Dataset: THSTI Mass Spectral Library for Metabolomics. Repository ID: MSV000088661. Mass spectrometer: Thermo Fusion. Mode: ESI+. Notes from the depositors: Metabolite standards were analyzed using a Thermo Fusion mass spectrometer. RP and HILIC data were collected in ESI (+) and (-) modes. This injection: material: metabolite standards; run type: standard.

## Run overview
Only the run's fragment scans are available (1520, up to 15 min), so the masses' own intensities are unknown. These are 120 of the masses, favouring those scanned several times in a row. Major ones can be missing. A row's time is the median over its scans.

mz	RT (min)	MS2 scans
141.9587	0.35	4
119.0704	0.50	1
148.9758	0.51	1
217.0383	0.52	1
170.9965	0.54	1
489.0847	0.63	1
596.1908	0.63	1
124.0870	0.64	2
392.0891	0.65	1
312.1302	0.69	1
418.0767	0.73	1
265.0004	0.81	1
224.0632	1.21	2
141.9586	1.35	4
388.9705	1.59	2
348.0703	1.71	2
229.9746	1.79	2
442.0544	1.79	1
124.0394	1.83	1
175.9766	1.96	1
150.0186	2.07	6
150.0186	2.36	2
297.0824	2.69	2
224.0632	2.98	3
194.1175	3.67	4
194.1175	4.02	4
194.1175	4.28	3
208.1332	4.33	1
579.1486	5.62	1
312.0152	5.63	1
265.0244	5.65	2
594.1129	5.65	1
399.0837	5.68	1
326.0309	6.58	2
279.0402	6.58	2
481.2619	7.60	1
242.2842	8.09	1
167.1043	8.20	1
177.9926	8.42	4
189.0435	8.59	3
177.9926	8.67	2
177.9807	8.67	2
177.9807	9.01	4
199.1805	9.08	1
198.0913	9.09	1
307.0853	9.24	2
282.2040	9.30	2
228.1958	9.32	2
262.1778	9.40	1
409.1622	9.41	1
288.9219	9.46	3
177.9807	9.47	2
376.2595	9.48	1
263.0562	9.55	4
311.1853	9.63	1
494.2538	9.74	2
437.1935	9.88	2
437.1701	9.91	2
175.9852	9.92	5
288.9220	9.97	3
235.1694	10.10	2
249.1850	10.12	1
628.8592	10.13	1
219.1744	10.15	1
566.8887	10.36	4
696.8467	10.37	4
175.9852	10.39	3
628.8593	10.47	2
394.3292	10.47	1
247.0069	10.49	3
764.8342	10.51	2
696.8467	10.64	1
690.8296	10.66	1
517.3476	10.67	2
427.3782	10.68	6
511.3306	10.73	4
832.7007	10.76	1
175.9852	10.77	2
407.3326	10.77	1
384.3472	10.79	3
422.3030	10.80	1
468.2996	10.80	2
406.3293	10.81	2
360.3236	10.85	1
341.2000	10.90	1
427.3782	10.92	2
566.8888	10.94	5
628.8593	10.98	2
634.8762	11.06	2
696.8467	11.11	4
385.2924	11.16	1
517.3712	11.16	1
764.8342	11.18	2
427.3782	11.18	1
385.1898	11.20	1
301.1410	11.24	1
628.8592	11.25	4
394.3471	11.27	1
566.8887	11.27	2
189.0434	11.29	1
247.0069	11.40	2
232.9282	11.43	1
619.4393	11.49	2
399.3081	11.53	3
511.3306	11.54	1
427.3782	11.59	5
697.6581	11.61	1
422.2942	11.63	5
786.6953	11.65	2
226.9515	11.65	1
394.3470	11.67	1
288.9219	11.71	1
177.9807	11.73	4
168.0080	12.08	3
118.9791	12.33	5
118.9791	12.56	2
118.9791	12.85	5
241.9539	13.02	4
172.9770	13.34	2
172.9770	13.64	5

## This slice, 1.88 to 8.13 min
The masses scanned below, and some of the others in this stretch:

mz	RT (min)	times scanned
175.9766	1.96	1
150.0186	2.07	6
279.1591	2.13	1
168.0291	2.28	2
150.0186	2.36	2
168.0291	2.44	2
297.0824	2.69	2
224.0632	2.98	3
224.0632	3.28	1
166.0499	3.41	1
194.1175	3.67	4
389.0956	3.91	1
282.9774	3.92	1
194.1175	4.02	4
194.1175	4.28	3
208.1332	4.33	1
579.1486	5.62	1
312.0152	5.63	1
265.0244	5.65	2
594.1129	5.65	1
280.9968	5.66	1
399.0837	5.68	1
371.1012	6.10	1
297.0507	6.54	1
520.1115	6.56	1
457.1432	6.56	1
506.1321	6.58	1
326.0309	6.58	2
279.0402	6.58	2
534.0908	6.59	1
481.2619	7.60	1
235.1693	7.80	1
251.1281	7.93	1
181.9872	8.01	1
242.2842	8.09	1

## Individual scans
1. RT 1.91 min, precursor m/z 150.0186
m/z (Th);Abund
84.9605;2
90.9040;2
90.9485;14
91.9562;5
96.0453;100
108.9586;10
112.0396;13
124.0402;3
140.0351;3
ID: Ion formula probably C7H4NO3+. This spectrum alone may not be enough to confirm it. Some main peaks are unassigned, so the spectrum may be mixed.

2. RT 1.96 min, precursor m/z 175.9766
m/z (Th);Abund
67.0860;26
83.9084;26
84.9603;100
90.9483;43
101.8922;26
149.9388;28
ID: Likely inorganic or metal-containing ion.

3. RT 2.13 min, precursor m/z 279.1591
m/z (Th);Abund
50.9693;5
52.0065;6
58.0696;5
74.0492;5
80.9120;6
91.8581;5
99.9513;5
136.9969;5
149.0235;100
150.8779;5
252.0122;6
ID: Ion C16H23O4+, likely [M+H]+ of C16H22O4; structure open. Likely class: Benzene and substituted derivatives.
Chance of each structure for C16H22O4 [M+H]+:
Diisobutyl phthalate, CC(C)COC(=O)c1ccccc1C(=O)OCC(C)C 25%
Dibutyl phthalate, CCCCOC(=O)c1ccccc1C(=O)OCCCC 7%
Octyl hydrogen phthalate, CCCCCCCCOC(=O)c1ccccc1C(=O)O 6%
other 62%
Annotated peaks:
149.0235: C8H5O3+

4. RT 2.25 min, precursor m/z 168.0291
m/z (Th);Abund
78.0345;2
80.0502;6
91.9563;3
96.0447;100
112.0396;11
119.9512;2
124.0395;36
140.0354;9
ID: Neutral formula C7H5NO4 ([M+H]+); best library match quinolinic acid, SMILES c1ccnc(C(=O)O)c1C(=O)O. Belongs to Organoheterocyclic compounds > Pyridines and derivatives.
Annotated peaks:
140.0354: C6H6NO3+
124.0395: C6H6NO2+
112.0396: C5H6NO2+
96.0447: C5H6NO+
80.0502: C5H6N+
78.0345: C5H4N+

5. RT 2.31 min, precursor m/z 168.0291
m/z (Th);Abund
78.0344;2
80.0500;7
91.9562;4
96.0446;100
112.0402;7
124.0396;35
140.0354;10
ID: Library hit: quinolinic acid; C7H5NO4; [M+H]+; O=C(O)c1cccnc1C(=O)O. Class: Organoheterocyclic compounds / Pyridines and derivatives.
Annotated peaks:
140.0354: C6H6NO3+
124.0396: C6H6NO2+
112.0402: C5H6NO2+
96.0446: C5H6NO+
80.0500: C5H6N+
78.0344: C5H4N+

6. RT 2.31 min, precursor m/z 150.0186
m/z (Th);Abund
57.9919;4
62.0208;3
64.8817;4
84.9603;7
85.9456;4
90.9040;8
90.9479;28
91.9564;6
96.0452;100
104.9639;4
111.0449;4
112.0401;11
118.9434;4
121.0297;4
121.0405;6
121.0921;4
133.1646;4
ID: Ion formula C7H4NO3+; adduct and structure open. This ion alone may not settle the call. Some main peaks are unassigned, so the spectrum may be mixed.

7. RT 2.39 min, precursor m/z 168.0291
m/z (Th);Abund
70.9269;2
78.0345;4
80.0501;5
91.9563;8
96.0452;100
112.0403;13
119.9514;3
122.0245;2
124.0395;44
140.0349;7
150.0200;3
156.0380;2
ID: Level 2: quinolinic acid | C7H5NO4 | [M+H]+ | C(=O)(O)c1ncccc1C(=O)O Stereochemistry is not determined. (Organoheterocyclic compounds / Pyridines and derivatives).
Annotated peaks:
150.0200: C7H4NO3+
140.0349: C6H6NO3+
124.0395: C6H6NO2+
122.0245: C6H4NO2+
112.0403: C5H6NO2+
96.0452: C5H6NO+
80.0501: C5H6N+
78.0345: C5H4N+

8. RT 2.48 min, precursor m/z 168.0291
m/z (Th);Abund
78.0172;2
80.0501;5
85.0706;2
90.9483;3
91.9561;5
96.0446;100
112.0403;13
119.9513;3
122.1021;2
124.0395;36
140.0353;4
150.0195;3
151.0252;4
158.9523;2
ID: [M+H]+, C7H5NO4, O=C(O)c1cccnc1C(=O)O, quinolinic acid [level 2] No standard was run, so an isomer is possible. Belongs to Organoheterocyclic compounds > Pyridines and derivatives.
Annotated peaks:
150.0195: C7H4NO3+
140.0353: C6H6NO3+
124.0395: C6H6NO2+
112.0403: C5H6NO2+
96.0446: C5H6NO+
80.0501: C5H6N+

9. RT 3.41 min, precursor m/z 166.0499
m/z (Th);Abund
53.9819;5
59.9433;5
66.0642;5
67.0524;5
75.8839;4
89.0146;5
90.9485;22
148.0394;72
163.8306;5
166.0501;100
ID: Ion C8H8NO3+, likely [M+H]+ of C8H7NO3; structure open.
Chance of each structure for C8H7NO3 [M+H]+:
3-hydroxy-2,3-dihydro-1H-indole-5,6-dione, O=C1C=C2NCC(O)C2=CC1=O 12%
1H-pyrrolo[2,1-c][1,4]oxazine-6-carboxylic acid, O=C(O)c1ccc2n1C=COC2 5%
other 83%
Annotated peaks:
166.0501: precursor
148.0394: C8H6NO2+

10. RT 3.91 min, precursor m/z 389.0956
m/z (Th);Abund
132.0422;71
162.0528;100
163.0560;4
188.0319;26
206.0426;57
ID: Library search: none. Formula candidates: C16H18N2NaO8+ 0.38.

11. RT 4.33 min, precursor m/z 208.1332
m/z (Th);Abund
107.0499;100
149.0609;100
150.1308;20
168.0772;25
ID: Ion formula C12H18NO2+; adduct and structure open.
Annotated peaks:
149.0609: C9H9O2+
107.0499: C7H7O+

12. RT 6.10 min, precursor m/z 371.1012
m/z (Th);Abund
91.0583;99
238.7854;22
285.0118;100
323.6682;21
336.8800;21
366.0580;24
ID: Likely siloxane background ion. This scan alone may not settle the call.

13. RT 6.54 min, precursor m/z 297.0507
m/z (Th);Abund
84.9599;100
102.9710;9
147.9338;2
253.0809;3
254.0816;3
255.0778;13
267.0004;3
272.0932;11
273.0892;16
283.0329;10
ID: Likely inorganic or metal-containing ion.

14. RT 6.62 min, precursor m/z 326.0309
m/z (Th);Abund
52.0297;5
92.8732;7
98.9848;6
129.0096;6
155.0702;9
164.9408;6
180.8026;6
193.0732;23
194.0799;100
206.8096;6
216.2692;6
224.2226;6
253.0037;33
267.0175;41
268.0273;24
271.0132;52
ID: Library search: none. Formula candidates: C11H13NNaO7S+ 0.12.

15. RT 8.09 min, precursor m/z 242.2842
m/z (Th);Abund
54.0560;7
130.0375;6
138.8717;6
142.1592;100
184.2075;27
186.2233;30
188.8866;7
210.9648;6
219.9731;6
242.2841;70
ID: Ion formula probably C16H36N+. This spectrum alone may not be enough to confirm it.
Chance of each structure for C16H36N [M]+:
Tetrabutylammonium, CCCC[N+](CCCC)(CCCC)CCCC 49%
other 51%
Annotated peaks:
242.2841: precursor
184.2075: C12H26N+
142.1592: C9H20N+

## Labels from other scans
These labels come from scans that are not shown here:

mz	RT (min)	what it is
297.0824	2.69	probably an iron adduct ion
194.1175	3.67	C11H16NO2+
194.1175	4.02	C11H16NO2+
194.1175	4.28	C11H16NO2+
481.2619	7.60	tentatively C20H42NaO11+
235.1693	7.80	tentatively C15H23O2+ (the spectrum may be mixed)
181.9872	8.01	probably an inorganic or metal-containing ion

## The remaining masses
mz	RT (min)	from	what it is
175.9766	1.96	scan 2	probably an inorganic or metal-containing ion
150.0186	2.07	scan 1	tentatively C7H4NO3+ (the spectrum may be mixed)
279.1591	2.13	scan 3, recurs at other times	probably C16H22O4 [M+H]+ (perhaps background, or a peak's tail)
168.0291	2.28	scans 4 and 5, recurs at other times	putatively quinolinic acid, C7H5NO4 [M+H]+ (perhaps background, or a peak's tail)
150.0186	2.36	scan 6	probably C7H4NO3+ (the spectrum may be mixed)
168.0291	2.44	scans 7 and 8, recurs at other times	putatively quinolinic acid, C7H5NO4 [M+H]+ (perhaps background, or a peak's tail)
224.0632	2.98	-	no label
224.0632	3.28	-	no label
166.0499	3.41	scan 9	probably C8H7NO3 [M+H]+
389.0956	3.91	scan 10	no label
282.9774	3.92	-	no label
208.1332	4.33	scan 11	C12H18NO2+
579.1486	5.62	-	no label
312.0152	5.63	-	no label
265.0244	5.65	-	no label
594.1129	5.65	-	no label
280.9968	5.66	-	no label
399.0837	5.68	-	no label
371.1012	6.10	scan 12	probably a siloxane background ion
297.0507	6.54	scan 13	probably an inorganic or metal-containing ion
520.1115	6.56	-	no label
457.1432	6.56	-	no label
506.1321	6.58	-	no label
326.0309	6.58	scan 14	no label
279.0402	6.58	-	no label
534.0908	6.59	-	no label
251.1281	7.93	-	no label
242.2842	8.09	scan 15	tentatively C16H36N+